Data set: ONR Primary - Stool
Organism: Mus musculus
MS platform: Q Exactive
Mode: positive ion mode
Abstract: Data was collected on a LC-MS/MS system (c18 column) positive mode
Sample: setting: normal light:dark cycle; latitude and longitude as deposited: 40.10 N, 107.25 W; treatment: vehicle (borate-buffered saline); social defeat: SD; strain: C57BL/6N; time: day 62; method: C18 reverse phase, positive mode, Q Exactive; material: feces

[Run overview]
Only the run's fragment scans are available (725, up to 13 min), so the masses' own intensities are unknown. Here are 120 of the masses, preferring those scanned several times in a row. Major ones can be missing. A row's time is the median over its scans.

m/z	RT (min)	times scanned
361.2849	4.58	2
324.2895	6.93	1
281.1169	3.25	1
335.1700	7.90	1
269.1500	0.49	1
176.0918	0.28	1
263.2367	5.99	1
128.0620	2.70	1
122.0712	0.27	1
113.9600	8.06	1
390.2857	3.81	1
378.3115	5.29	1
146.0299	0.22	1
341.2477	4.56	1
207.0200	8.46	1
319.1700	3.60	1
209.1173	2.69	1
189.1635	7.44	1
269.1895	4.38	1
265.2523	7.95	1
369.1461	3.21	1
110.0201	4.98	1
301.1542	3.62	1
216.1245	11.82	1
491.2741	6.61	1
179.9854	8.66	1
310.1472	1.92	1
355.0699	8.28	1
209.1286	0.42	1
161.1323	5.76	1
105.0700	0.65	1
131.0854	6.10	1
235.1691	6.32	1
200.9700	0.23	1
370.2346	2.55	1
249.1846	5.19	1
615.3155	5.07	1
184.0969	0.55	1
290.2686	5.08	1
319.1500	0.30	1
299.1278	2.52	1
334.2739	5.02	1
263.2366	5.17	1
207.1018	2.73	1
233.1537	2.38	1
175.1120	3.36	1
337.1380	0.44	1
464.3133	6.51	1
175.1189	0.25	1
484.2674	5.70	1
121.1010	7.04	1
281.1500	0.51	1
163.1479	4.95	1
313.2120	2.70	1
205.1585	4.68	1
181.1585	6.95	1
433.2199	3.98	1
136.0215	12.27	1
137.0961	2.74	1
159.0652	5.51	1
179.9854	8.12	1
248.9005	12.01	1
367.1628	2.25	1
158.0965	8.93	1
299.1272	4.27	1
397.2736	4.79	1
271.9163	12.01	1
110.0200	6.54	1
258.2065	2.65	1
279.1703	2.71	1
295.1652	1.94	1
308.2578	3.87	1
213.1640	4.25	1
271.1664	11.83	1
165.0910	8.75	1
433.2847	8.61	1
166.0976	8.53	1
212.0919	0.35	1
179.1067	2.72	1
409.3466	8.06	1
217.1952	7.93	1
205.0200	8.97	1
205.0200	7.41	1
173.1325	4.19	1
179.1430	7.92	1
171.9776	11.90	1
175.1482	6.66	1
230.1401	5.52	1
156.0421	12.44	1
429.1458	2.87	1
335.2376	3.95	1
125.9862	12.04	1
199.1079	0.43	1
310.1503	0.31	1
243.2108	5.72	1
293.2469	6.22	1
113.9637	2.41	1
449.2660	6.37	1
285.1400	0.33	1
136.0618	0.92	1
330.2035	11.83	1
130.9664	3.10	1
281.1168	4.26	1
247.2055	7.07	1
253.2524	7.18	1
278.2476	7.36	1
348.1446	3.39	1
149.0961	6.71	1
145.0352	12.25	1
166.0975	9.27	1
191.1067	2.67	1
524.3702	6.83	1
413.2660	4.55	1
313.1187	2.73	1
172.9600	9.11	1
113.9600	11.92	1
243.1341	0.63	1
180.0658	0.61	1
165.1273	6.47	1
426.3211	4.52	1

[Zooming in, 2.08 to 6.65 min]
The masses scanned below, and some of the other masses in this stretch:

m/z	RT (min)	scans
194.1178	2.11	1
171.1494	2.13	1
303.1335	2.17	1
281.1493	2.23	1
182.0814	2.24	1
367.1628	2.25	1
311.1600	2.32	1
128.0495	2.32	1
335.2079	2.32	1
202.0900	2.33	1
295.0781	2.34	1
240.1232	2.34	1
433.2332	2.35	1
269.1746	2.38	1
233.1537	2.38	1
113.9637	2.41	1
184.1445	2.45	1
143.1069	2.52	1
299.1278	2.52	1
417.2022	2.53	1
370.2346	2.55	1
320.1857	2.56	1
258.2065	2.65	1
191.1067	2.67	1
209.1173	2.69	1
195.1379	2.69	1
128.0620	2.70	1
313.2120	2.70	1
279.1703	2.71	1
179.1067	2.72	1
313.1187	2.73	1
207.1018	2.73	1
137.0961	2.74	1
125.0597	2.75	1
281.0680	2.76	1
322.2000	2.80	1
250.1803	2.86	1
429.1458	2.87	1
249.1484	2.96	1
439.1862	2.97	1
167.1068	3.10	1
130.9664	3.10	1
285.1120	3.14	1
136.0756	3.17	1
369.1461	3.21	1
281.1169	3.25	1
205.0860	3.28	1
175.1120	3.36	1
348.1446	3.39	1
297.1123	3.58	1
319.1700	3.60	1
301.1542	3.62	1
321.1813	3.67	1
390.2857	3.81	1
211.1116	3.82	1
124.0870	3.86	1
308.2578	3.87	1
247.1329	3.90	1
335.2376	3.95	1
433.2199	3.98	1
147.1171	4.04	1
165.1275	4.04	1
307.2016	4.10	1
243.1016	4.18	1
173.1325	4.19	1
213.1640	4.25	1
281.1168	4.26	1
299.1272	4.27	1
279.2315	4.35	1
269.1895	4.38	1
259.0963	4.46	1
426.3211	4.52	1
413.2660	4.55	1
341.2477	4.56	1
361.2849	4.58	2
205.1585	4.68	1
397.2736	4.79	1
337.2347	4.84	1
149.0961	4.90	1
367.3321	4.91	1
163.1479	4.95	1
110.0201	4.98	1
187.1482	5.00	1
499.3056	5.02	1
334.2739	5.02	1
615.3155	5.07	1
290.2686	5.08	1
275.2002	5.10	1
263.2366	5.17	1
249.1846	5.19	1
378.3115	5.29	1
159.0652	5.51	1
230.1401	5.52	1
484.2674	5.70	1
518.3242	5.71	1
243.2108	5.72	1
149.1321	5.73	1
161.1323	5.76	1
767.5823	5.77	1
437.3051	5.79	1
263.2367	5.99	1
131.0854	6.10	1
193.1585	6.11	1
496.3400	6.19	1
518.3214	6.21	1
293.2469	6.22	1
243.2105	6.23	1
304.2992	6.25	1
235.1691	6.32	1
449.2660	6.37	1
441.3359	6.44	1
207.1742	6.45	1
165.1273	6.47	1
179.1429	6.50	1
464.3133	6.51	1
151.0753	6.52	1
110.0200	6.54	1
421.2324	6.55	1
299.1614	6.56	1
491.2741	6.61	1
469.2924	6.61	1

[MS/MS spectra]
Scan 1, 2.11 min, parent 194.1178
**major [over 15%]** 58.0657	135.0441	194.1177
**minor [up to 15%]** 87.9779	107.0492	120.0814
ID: Tentatively (4-carboxyphenyl)methyl-trimethylazanium, C[N+](C)(C)Cc1ccc(C(=O)O)cc1 (C11H16NO2, [M]+). Estimated probability 0.58.
Peak formulas, by exact mass: 194.1177: C11H16NO2+ (precursor) | 135.0441: C8H7O2+ | 107.0492: C7H7O+ | 58.0657: C3H8N+
Chance of each structure for C11H16NO2 [M]+: (4-carboxyphenyl)methyl-trimethylazanium, C[N+](C)(C)Cc1ccc(C(=O)O)cc1 0.58 | (3-carboxyphenyl)methyl-trimethylazanium, C[N+](C)(C)Cc1cccc(C(=O)O)c1 0.06 | none of these 0.36

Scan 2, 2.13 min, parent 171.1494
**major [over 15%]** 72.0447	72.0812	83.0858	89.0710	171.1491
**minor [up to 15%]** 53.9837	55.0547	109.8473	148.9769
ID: Likely formula C9H18N2O ([M+H]+, ion C9H19N2O+). Estimated probability 0.89.
Peak formulas, by exact mass: 171.1491: C9H19N2O+ (precursor) | 89.0710: C3H9N2O+ | 83.0858: C6H11+ | 72.0812: C4H10N+ | 72.0447: C3H6NO+ | 55.0547: C4H7+
Chance of each structure for C9H18N2O [M+H]+: 3-Cyclohexyl-1,1-dimethylurea, CN(C)C(=O)NC1CCCCC1 0.27 | none of these 0.73

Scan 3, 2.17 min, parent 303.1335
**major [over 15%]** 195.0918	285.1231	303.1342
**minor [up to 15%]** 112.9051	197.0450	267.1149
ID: Tentatively Aspergillspin B, OCC(O)C(O)CC(O)c1nccc2c1[nH]c1ccccc12 (C16H18N2O4, [M+H]+). Estimated probability 0.53.
Peak formulas, by exact mass: 303.1342: C16H19N2O4+ (precursor) | 285.1231: C16H17N2O3+ | 195.0918: C13H11N2+
Chance of each structure for C16H18N2O4 [M+H]+: Aspergillspin B, OCC(O)C(O)CC(O)c1nccc2c1[nH]c1ccccc12 0.53 | none of these 0.47

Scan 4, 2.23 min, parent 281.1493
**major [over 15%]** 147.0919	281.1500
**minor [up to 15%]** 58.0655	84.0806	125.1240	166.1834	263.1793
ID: Tentative composition C14H21N2O4+. A better scan would help confirm this. Estimated probability 0.74.
Peak formulas, by exact mass: 281.1500: C14H21N2O4+ (precursor) | 147.0919: C9H11N2+ | 84.0806: C5H10N+ | 58.0655: C3H8N+

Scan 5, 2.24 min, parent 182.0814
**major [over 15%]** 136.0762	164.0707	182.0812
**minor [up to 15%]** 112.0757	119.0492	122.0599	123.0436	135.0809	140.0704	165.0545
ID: Tentative composition C9H12NO3+. A better scan would help confirm this. Estimated probability 0.78.
Peak formulas, by exact mass: 182.0812: C9H12NO3+ (precursor) | 165.0545: C9H9O3+ | 164.0707: C9H10NO2+ | 140.0704: C7H10NO2+ | 136.0762: C8H10NO+ | 123.0436: C7H7O2+ | 122.0599: C7H8NO+ | 119.0492: C8H7O+ | 112.0757: C6H10NO+

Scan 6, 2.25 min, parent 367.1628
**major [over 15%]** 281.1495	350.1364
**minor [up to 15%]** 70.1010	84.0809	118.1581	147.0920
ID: Precursor loses NH3 to 350.1364. Candidate ion formulas, none certain: C19H24N2NaO4+ 0.71; C16H28KN2O5+ 0.14; C14H28N2O7P+ 0.10. Top candidate: [M+Na]+ of C19H24N2O4. Assuming C19H24N2NaO4+: assigned product ions: 350.1364 C19H21NNaO4+, 281.1495 C14H21N2O4+, 147.0920 C9H11N2+, 84.0809 C5H10N+. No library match.

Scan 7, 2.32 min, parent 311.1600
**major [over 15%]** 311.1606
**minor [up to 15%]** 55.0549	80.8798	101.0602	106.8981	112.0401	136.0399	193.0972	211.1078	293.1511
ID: Best formula C15H22N2O5 as [M+H]+; not identified further.
Peak formulas, by exact mass: 311.1606: C15H23N2O5+ (precursor) | 211.1078: C10H15N2O3+ | 193.0972: C10H13N2O2+ | 136.0399: C7H6NO2+ | 112.0401: C5H6NO2+ | 101.0602: C5H9O2+ | 55.0549: C4H7+

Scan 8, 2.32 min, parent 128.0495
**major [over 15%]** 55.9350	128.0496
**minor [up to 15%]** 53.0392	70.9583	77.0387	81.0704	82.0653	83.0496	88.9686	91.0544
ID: Composition C9H6N+; not identified further. Another ion of the same compound would help confirm this.

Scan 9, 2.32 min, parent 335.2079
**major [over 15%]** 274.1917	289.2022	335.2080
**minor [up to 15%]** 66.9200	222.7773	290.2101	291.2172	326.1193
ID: Precursor loses CH2O2 to 289.2022. Candidate ion formulas, none certain: C17H27N4O3+ 0.84. Top candidate: [M+H]+ of C17H26N4O3. Assuming C17H27N4O3+: assigned product ions: 291.2172 C16H27N4O+, 289.2022 C16H25N4O+, 274.1917 C16H24N3O+. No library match.

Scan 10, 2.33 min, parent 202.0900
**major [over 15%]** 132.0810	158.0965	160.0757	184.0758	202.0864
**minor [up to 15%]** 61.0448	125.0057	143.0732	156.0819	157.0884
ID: No confident formula. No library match.

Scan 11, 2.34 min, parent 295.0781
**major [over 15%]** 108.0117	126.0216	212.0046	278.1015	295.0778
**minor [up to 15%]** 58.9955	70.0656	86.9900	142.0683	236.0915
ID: Likely formula C10H18N2O4S2 ([M+H]+, ion C10H19N2O4S2+). A better scan would help confirm this. Estimated probability 0.75.
Peak formulas, by exact mass: 295.0778: C10H19N2O4S2+ (precursor) | 212.0046: C5H10NO4S2+ | 142.0683: C7H12NS+ | 126.0216: C2H8NO3S+ | 108.0117: C2H6NO2S+ | 86.9900: C3H3OS+ | 70.0656: C4H8N+ | 58.9955: C2H3S+
Chance of each structure for C10H18N2O4S2 [M+H]+: CCC(C)C1=NC(C(=O)NCCS(=O)(=O)O)CS1 0.34 | none of these 0.66

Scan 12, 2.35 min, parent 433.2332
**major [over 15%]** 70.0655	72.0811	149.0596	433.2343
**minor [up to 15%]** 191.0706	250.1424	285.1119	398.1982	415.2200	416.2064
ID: Composition C23H33N2O6+; not identified further. Estimated probability 0.99.
Peak formulas, by exact mass: 433.2343: C23H33N2O6+ (precursor) | 416.2064: C23H30NO6+ | 285.1119: C17H17O4+ | 191.0706: C11H11O3+ | 149.0596: C9H9O2+ | 72.0811: C4H10N+ | 70.0655: C4H8N+

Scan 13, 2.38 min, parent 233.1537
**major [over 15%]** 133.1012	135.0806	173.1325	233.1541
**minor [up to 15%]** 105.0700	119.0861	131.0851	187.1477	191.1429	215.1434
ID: Composition C15H21O2+; not identified further. Estimated probability 0.99.
Peak formulas, by exact mass: 233.1541: C15H21O2+ (precursor) | 215.1434: C15H19O+ | 191.1429: C13H19O+ | 187.1477: C14H19+ | 173.1325: C13H17+ | 135.0806: C9H11O+ | 133.1012: C10H13+ | 131.0851: C10H11+ | 119.0861: C9H11+ | 105.0700: C8H9+

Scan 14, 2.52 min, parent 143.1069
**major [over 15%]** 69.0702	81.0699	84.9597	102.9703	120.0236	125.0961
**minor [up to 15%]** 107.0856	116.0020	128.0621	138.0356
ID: Likely formula C8H14O2 ([M+H]+, ion C8H15O2+). Much of the strong signal is not assigned to this ion.

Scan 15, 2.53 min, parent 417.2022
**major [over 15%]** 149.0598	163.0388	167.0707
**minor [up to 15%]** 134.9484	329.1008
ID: By mass alone: 167.0707 C9H11O3+. Candidate ion formulas, none certain: C20H34O7P+ 0.10. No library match.

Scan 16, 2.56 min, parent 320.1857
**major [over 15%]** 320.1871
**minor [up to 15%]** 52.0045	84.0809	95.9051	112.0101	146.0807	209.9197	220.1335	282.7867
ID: Likely formula C18H25NO4 ([M+H]+, ion C18H26NO4+). Estimated probability 0.77.
Peak formulas, by exact mass: 320.1871: C18H26NO4+ (precursor) | 220.1335: C13H18NO2+ | 146.0807: C6H12NO3+ | 84.0809: C5H10N+

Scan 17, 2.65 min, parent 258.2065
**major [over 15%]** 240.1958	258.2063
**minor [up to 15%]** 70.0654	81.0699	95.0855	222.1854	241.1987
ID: Likely formula C14H27NO3 ([M+H]+, ion C14H28NO3+). Estimated probability 0.95.
Peak formulas, by exact mass: 258.2063: C14H28NO3+ (precursor) | 240.1958: C14H26NO2+ | 222.1854: C14H24NO+ | 95.0855: C7H11+ | 70.0654: C4H8N+
Chance of each structure for C14H27NO3 [M+H]+: CC1NC(CCCCCCCC(=O)O)CCC1O 0.21 | none of these 0.79

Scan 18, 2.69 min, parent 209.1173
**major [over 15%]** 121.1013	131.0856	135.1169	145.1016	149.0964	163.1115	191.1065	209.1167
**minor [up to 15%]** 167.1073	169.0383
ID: Likely formula C12H16O3 ([M+H]+, ion C12H17O3+). Estimated probability 0.94.
Peak formulas, by exact mass: 209.1167: C12H17O3+ (precursor) | 191.1065: C12H15O2+ | 167.1073: C10H15O2+ | 163.1115: C11H15O+ | 149.0964: C10H13O+ | 145.1016: C11H13+ | 135.1169: C10H15+ | 131.0856: C10H11+ | 121.1013: C9H13+

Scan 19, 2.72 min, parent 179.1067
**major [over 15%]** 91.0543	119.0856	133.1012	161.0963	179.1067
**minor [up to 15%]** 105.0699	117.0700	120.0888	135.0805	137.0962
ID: Level 3: related to the [M+H-H2O]+ ion of 3-hydroxy-4,6-nonadienoic acid, CCC=CC=CC(O)CC(=O)O, with +C2H2 (+26.0157 Da). (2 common, 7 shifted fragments) Ion formula C11H15O2+. Probably C2H2 more (two carbons and a double bond); the site is not known. The link is tentative.
Peak formulas, by exact mass: 179.1067: C11H15O2+ (precursor) | 161.0963: C11H13O+ | 137.0962: C9H13O+ | 135.0805: C9H11O+ | 133.1012: C10H13+ | 119.0856: C9H11+ | 117.0700: C9H9+ | 105.0699: C8H9+ | 91.0543: C7H7+

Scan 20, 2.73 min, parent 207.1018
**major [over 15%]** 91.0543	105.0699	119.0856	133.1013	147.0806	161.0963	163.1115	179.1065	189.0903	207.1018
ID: Composition C12H15O3+; not identified further. Estimated probability 1.00.
Peak formulas, by exact mass: 207.1018: C12H15O3+ (precursor) | 189.0903: C12H13O2+ | 179.1065: C11H15O2+ | 163.1115: C11H15O+ | 161.0963: C11H13O+ | 147.0806: C10H11O+ | 133.1013: C10H13+ | 119.0856: C9H11+ | 105.0699: C8H9+ | 91.0543: C7H7+

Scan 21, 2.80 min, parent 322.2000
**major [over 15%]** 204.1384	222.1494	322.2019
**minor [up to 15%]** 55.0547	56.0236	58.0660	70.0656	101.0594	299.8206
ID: Composition C18H28NO4+; not identified further. Estimated probability 1.00.
Peak formulas, by exact mass: 322.2019: C18H28NO4+ (precursor) | 222.1494: C13H20NO2+ | 204.1384: C13H18NO+ | 101.0594: C5H9O2+ | 70.0656: C4H8N+ | 58.0660: C3H8N+ | 55.0547: C4H7+

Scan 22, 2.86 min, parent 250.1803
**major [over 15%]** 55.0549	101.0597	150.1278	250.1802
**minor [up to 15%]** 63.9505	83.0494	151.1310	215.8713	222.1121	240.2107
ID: Composition C15H24NO2+; not identified further. Estimated probability 1.00.
Peak formulas, by exact mass: 250.1802: C15H24NO2+ (precursor) | 150.1278: C10H16N+ | 101.0597: C5H9O2+ | 83.0494: C5H7O+ | 55.0549: C4H7+

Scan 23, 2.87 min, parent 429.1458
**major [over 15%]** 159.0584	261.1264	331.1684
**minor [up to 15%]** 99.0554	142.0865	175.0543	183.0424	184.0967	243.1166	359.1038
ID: Likely formula C15H29N2O8PS ([M+H]+, ion C15H30N2O8PS+). Estimated probability 0.95.
Peak formulas, by exact mass: 331.1684: C15H27N2O4S+ | 261.1264: C11H21N2O3S+ | 243.1166: C11H19N2O2S+ | 184.0967: C9H14NO3+ | 183.0424: C5H12O5P+ | 159.0584: C6H11N2OS+ | 142.0865: C7H12NO2+ | 99.0554: C4H7N2O+
Chance of each structure for C15H29N2O8PS [M+H]+: butanoyl-4'-phosphopantetheine, CCCC(=O)SCCNC(=O)CCNC(=O)C(O)C(C)(C)COP(=O)(O)O 0.48 | none of these 0.52

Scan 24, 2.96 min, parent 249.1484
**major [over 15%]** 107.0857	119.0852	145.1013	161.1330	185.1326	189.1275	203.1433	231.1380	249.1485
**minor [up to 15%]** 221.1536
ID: Composition C15H21O3+; not identified further. Estimated probability 1.00.
Peak formulas, by exact mass: 249.1485: C15H21O3+ (precursor) | 231.1380: C15H19O2+ | 221.1536: C14H21O2+ | 203.1433: C14H19O+ | 189.1275: C13H17O+ | 185.1326: C14H17+ | 161.1330: C12H17+ | 145.1013: C11H13+ | 119.0852: C9H11+ | 107.0857: C8H11+

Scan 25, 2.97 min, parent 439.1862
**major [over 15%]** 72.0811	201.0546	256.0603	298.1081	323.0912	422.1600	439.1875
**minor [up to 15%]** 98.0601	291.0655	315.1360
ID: Tentative composition C24H27N2O6+. Estimated probability 0.88.
Peak formulas, by exact mass: 439.1875: C24H27N2O6+ (precursor) | 422.1600: C24H24NO6+ | 323.0912: C19H15O5+ | 298.1081: C17H16NO4+ | 256.0603: C14H10NO4+ | 201.0546: C12H9O3+ | 72.0811: C4H10N+

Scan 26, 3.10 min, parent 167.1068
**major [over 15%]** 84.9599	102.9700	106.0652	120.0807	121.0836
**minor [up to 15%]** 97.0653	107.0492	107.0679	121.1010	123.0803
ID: By mass alone: 123.0803 C8H11O+, 121.1010 C9H13+, 120.0807 C8H10N+, 107.0492 C7H7O+, 106.0652 C7H8N+, 97.0653 C6H9O+. Commonly read as 120.0807 (phenylalanine immonium), though other structures fit. No confident formula. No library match.

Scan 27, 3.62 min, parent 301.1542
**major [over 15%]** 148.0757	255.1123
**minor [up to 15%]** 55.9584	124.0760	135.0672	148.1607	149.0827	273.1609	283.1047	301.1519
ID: Composition C17H21N2O3+; not identified further. Estimated probability 1.00.
Peak formulas, by exact mass: 301.1519: C17H21N2O3+ (precursor) | 273.1609: C16H21N2O2+ | 255.1123: C15H15N2O2+ | 148.0757: C9H10NO+ | 124.0760: C7H10NO+

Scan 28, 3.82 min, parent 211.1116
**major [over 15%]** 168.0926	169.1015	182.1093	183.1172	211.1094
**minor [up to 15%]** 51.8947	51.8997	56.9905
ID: Composition C15H15O+; not identified further. Estimated probability 1.00.
Peak formulas, by exact mass: 211.1094: C15H15O+ (precursor) | 183.1172: C14H15+ | 182.1093: C14H14+• | 169.1015: C13H13+ | 168.0926: C13H12+•

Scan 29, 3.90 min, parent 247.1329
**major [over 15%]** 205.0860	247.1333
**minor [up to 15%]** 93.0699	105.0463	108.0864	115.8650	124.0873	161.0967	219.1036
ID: Composition C15H19O3+; not identified further. Estimated probability 0.99.
Peak formulas, by exact mass: 247.1333: C15H19O3+ (precursor) | 205.0860: C12H13O3+ | 161.0967: C11H13O+ | 93.0699: C7H9+

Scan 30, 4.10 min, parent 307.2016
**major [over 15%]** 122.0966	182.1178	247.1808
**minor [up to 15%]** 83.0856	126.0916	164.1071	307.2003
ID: Tentative composition C17H27N2O3+. Estimated probability 0.51.
Peak formulas, by exact mass: 307.2003: C17H27N2O3+ (precursor) | 247.1808: C15H23N2O+ | 182.1178: C10H16NO2+ | 164.1071: C10H14NO+ | 126.0916: C7H12NO+ | 122.0966: C8H12N+ | 83.0856: C6H11+

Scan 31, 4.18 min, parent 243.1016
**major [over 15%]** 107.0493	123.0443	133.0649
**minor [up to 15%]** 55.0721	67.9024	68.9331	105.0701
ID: Composition C15H15O3+; not identified further. Estimated probability 1.00. Class: Isoflavonoids.
Peak formulas, by exact mass: 133.0649: C9H9O+ | 123.0443: C7H7O2+ | 107.0493: C7H7O+ | 105.0701: C8H9+

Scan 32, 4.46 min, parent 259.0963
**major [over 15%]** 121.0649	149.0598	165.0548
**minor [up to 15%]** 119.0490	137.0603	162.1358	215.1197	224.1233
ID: Composition C15H15O4+; not identified further. Estimated probability 1.00.
Peak formulas, by exact mass: 165.0548: C9H9O3+ | 149.0598: C9H9O2+ | 137.0603: C8H9O2+ | 121.0649: C8H9O+ | 119.0490: C8H7O+

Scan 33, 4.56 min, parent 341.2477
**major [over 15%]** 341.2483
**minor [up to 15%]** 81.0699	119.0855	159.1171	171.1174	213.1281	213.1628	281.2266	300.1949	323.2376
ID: Likely formula C23H36O4 ([M+H-2H2O]+, ion C23H33O2+). Estimated probability 0.82. Class: Steroids and steroid derivatives.
Peak formulas, by exact mass: 341.2483: C23H33O2+ (precursor) | 323.2376: C23H31O+ | 281.2266: C21H29+ | 213.1281: C15H17O+ | 171.1174: C13H15+ | 159.1171: C12H15+ | 119.0855: C9H11+ | 81.0699: C6H9+
Chance of each structure for C23H36O4 [M+H-2H2O]+: CC(CC(=O)O)C1CCC2C3C=CC4CC(O)CCC4(C)C3CC(O)C12C 0.08 | CC(CC(=O)O)C1C=CC2C3C(O)CC4CC(O)CCC4(C)C3CCC12C (in silico) 0.03 | none of these 0.89

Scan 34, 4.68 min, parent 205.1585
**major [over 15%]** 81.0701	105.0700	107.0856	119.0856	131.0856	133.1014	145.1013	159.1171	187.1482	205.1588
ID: Composition C14H21O+; not identified further. Estimated probability 1.00.
Peak formulas, by exact mass: 205.1588: C14H21O+ (precursor) | 187.1482: C14H19+ | 159.1171: C12H15+ | 145.1013: C11H13+ | 133.1014: C10H13+ | 131.0856: C10H11+ | 119.0856: C9H11+ | 107.0856: C8H11+ | 105.0700: C8H9+ | 81.0701: C6H9+

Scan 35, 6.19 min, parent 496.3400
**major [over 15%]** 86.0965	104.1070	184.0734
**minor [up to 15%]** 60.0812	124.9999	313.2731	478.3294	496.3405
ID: Level 3: LPC 16:0 | C24H50NO7P | [M+H]+.
Peak formulas, by exact mass: 496.3405: C24H51NO7P+ (precursor) | 184.0734: C5H15NO4P+ | 124.9999: C2H6O4P+ | 104.1070: C5H14NO+ | 86.0965: C5H12N+ | 60.0812: C3H10N+

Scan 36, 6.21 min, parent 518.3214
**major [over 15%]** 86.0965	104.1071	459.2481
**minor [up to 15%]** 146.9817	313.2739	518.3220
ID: Appears at about the same time as scan 35, and together they fit one molecule, C24H50NO7P, as [M+H]+ there and [M+Na]+ here. Lipid LPC 16:0 (C24H50NO7P, [M+Na]+), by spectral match. Belongs to lysophosphatidylcholine.
Peak formulas, by exact mass: 518.3220: C24H50NNaO7P+ (precursor) | 459.2481: C21H41NaO7P+ | 313.2739: C19H37O3+ | 146.9817: C2H5NaO4P+ | 104.1071: C5H14NO+ | 86.0965: C5H12N+

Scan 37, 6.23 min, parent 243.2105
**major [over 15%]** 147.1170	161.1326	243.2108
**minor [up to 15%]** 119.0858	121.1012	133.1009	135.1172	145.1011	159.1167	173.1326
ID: Composition C18H27+; not identified further. Estimated probability 1.00.
Peak formulas, by exact mass: 243.2108: C18H27+ (precursor) | 173.1326: C13H17+ | 161.1326: C12H17+ | 159.1167: C12H15+ | 147.1170: C11H15+ | 145.1011: C11H13+ | 135.1172: C10H15+ | 133.1009: C10H13+ | 121.1012: C9H13+ | 119.0858: C9H11+
Chance of each structure for C18H28O [M+H-H2O]+: CCC=CCC=CCC=CC=CC(O)CC=CCC (in silico) 0.04 | CCC=CCC=CC=CC(O)CC=CCC=CCC (in silico) 0.03 | CCC=CCC=CCC=CCC=CC=CC(O)CC (in silico) 0.03 | none of these 0.90

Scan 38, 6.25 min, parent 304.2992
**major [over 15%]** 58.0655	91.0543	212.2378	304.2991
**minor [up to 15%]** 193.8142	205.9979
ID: Benzododecinium, CCCCCCCCCCCC[N+](C)(C)Cc1ccccc1 or a close isomer (C21H38N, [M]+). Estimated probability 0.97.
Peak formulas, by exact mass: 304.2991: C21H38N+ (precursor) | 212.2378: C14H30N+ | 91.0543: C7H7+ | 58.0655: C3H8N+

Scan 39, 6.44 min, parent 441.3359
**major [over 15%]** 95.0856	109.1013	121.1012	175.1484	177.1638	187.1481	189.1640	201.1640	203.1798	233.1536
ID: Level 3: related to the [M+H-2H2O]+ ion of Obeticholic acid, CCC1C(O)C2C3CCC(C(C)CCC(=O)O)C3(C)CCC2C2(C)CCC(O)CC12, with +C3H4O (+56.0262 Da). 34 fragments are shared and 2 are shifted. That gives C29H45O3+. Treat the relationship as a lead only.
Peak formulas, by exact mass: 233.1536: C15H21O2+ | 203.1798: C15H23+ | 201.1640: C15H21+ | 189.1640: C14H21+ | 187.1481: C14H19+ | 177.1638: C13H21+ | 175.1484: C13H19+ | 121.1012: C9H13+ | 109.1013: C8H13+ | 95.0856: C7H11+

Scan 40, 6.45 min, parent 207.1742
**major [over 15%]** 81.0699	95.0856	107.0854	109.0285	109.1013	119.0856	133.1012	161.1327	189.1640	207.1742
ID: Composition C14H23O+; not identified further. Estimated probability 1.00.
Peak formulas, by exact mass: 207.1742: C14H23O+ (precursor) | 189.1640: C14H21+ | 161.1327: C12H17+ | 133.1012: C10H13+ | 119.0856: C9H11+ | 109.1013: C8H13+ | 107.0854: C8H11+ | 95.0856: C7H11+ | 81.0699: C6H9+

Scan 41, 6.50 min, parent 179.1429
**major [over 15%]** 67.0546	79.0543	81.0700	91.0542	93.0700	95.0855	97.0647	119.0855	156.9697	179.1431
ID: Composition C12H19O+; not identified further. Estimated probability 1.00.
Peak formulas, by exact mass: 179.1431: C12H19O+ (precursor) | 119.0855: C9H11+ | 97.0647: C6H9O+ | 95.0855: C7H11+ | 93.0700: C7H9+ | 91.0542: C7H7+ | 81.0700: C6H9+ | 79.0543: C6H7+ | 67.0546: C5H7+

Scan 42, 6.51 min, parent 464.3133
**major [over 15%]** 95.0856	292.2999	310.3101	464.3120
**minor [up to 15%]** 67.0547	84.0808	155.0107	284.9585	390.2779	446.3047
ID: Level 3: C23H46NO6P | [M+H]+ | LPE O-18:2 or isomer. Double-bond position and branching are not determined.
Peak formulas, by exact mass: 464.3120: C23H47NO6P+ (precursor) | 390.2779: C20H41NO4P+ | 310.3101: C20H40NO+ | 292.2999: C20H38N+ | 155.0107: C3H8O5P+ | 95.0856: C7H11+ | 84.0808: C5H10N+

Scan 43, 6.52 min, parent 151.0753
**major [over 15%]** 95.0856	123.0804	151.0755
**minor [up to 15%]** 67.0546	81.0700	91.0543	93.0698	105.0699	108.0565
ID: Composition C9H11O2+; not identified further. Estimated probability 1.00.
Peak formulas, by exact mass: 151.0755: C9H11O2+ (precursor) | 123.0804: C8H11O+ | 105.0699: C8H9+ | 95.0856: C7H11+ | 93.0698: C7H9+ | 81.0700: C6H9+ | 67.0546: C5H7+

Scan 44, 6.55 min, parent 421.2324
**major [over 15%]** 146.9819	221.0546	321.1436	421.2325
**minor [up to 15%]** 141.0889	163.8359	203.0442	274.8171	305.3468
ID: Likely formula C18H39O7P ([M+Na]+, ion C18H39NaO7P+). Estimated probability 1.00. Class: Organic phosphoric acids and derivatives.
Peak formulas, by exact mass: 421.2325: C18H39NaO7P+ (precursor) | 321.1436: C12H27NaO6P+ | 221.0546: C6H15NaO5P+ | 203.0442: C6H13NaO4P+ | 146.9819: C2H5NaO4P+ | 141.0889: C6H14NaO2+
Chance of each structure for C18H39O7P [M+Na]+: Tri(butoxyethyl)phosphate, CCCCOCCOP(=O)(OCCOCCCC)OCCOCCCC 0.17 | none of these 0.83

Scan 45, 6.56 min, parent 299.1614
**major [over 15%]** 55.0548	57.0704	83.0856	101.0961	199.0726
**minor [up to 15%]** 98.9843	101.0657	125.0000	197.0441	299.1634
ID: Putatively Bis(2-butoxyethyl) hydrogen phosphate (C12H27O6P, [M+H]+): C(CCC)OCCOP(=O)(O)OCCOCCCC.
Peak formulas, by exact mass: 299.1634: C12H28O6P+ (precursor) | 199.0726: C6H16O5P+ (piece *OP(=O)(O)OCCOCCCC) | 101.0961: C6H13O+ (piece *CCOCCCC) | 98.9843: H4O4P+ | 83.0856: C6H11+ | 57.0704: C4H9+ (piece *CCCC) | 55.0548: C4H7+

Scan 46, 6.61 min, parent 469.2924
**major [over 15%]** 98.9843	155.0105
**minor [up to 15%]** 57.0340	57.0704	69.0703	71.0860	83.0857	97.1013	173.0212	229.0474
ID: [M+H]+ of LPG O-16:1, C22H45O8P. Estimated probability 0.93.
Peak formulas, by exact mass: 229.0474: C6H14O7P+ | 173.0212: C3H10O6P+ | 155.0105: C3H8O5P+ | 98.9843: H4O4P+ | 97.1013: C7H13+ | 83.0857: C6H11+ | 69.0703: C5H9+ | 57.0340: C3H5O+

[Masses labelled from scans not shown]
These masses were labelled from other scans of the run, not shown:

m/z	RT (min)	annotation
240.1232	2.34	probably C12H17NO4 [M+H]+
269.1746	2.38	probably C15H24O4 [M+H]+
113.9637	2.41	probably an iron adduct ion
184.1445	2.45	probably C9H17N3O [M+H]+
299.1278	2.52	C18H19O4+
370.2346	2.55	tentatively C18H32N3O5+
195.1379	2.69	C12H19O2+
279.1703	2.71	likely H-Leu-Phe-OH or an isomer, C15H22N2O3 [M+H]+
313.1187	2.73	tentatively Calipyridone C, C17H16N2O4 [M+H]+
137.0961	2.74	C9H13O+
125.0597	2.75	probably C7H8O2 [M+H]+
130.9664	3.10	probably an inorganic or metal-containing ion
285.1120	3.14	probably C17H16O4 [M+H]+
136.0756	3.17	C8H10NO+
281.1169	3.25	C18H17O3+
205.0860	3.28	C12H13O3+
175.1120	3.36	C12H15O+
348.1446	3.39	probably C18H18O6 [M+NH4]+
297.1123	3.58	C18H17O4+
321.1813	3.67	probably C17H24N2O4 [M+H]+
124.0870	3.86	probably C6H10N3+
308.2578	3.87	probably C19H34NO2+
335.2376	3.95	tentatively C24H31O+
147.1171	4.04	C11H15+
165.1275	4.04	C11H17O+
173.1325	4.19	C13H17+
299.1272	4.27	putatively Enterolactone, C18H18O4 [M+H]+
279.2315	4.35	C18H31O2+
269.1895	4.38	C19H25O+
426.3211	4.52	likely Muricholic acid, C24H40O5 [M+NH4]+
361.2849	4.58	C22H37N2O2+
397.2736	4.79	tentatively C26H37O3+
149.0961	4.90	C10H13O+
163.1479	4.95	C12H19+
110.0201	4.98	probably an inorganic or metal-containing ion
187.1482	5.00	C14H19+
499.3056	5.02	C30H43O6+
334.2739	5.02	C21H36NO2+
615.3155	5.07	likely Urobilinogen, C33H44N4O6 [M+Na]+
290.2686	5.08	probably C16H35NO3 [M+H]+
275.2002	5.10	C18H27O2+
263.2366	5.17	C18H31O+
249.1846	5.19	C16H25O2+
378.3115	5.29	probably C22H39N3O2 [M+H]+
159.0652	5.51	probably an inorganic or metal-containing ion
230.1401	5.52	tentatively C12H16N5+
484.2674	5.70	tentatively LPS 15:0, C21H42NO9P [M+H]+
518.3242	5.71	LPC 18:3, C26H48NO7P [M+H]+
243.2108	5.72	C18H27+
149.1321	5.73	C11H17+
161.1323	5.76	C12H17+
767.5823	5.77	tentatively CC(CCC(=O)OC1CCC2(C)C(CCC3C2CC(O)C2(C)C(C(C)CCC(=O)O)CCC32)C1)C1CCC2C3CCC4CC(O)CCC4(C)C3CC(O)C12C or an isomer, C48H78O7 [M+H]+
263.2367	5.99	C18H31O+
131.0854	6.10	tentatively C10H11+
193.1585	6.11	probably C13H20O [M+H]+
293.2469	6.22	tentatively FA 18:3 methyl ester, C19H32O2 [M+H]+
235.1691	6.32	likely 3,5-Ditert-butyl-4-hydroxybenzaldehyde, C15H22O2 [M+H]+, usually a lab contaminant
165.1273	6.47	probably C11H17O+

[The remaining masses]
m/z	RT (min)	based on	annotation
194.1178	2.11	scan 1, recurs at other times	tentatively (4-carboxyphenyl)methyl-trimethylazanium, C11H16NO2 [M]+, usually a lab contaminant (perhaps background, or a peak's tail)
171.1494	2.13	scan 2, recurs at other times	probably C9H18N2O [M+H]+ (perhaps background, or a peak's tail)
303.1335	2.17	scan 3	tentatively Aspergillspin B, C16H18N2O4 [M+H]+
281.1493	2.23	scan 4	tentatively C14H21N2O4+
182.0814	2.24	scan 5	tentatively C9H12NO3+
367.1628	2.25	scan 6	unlabelled
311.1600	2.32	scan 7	probably C15H22N2O5 [M+H]+
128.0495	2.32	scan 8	probably C9H6N+
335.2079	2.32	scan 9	unlabelled
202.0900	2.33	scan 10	unlabelled
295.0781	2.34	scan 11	probably C10H18N2O4S2 [M+H]+
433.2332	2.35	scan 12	C23H33N2O6+
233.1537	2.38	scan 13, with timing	probably [M+H-2H2O]+ of the molecule that gives 269.1746 (C15H24O4)
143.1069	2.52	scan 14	probably C8H14O2 [M+H]+ (the spectrum may be mixed)
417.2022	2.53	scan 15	unlabelled
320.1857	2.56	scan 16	probably C18H25NO4 [M+H]+
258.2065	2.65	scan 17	probably C14H27NO3 [M+H]+
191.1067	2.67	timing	probably [M+H-H2O]+ of the molecule that gives 209.1173 (C12H16O3)
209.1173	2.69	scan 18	probably C12H16O3 [M+H]+
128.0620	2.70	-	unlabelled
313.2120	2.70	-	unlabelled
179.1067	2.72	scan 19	C11H15O2+
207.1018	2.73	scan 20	C12H15O3+
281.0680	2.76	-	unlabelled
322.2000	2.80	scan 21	C18H28NO4+
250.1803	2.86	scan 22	C15H24NO2+
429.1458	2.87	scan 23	probably C15H29N2O8PS [M+H]+
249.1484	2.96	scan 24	C15H21O3+
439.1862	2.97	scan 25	tentatively C24H27N2O6+
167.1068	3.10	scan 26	unlabelled
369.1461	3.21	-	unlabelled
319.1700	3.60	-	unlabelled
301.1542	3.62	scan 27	C17H21N2O3+
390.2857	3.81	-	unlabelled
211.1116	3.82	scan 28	C15H15O+
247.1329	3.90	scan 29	C15H19O3+
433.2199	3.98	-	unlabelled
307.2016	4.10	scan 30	tentatively C17H27N2O3+
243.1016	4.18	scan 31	C15H15O3+
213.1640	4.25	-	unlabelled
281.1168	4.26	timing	probably [M+H-H2O]+ of the molecule that gives 299.1272 (putatively Enterolactone)
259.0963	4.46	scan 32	C15H15O4+
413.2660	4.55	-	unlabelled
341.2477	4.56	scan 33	probably C23H36O4 [M+H-2H2O]+
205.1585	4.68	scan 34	C14H21O+
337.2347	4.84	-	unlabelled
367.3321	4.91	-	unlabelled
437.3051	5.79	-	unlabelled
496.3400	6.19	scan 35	LPC 16:0, C24H50NO7P [M+H]+
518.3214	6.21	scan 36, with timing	probably [M+Na]+ of the molecule that gives 496.3400 (LPC 16:0)
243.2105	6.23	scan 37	C18H27+
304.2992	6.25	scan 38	Benzododecinium or an isomer, C21H38N [M]+, usually a lab contaminant
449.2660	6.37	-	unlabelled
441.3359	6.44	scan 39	C29H45O3+
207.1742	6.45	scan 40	C14H23O+
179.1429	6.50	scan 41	C12H19O+
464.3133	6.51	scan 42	tentatively LPE O-18:2 or an isomer, C23H46NO6P [M+H]+
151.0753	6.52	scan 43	C9H11O2+
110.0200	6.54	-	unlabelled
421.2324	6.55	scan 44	probably C18H39O7P [M+Na]+
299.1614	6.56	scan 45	putatively Bis(2-butoxyethyl) hydrogen phosphate, C12H27O6P [M+H]+, usually a lab contaminant
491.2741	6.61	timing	probably [M+Na]+ of the molecule that gives 469.2924 (LPG O-16:1)
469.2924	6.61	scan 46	LPG O-16:1, C22H45O8P [M+H]+

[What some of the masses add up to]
- At 2.38 min, 2 masses probably come from one molecule, C15H24O4: 269.1746 [M+H]+ and 233.1537 [M+H-2H2O]+.
- At 2.69 min, 2 masses probably come from one molecule, C12H16O3: 209.1173 [M+H]+ and 191.1067 [M+H-H2O]+.
- At 4.27 min, 2 masses probably come from one molecule, putatively Enterolactone (C18H18O4): 299.1272 [M+H]+ and 281.1168 [M+H-H2O]+.
- At 6.19 min, 2 masses probably come from one molecule, LPC 16:0 (C24H50NO7P): 496.3400 [M+H]+ and 518.3214 [M+Na]+.
- At 6.61 min, 2 masses probably come from one molecule, LPG O-16:1 (C22H45O8P): 469.2924 [M+H]+ and 491.2741 [M+Na]+.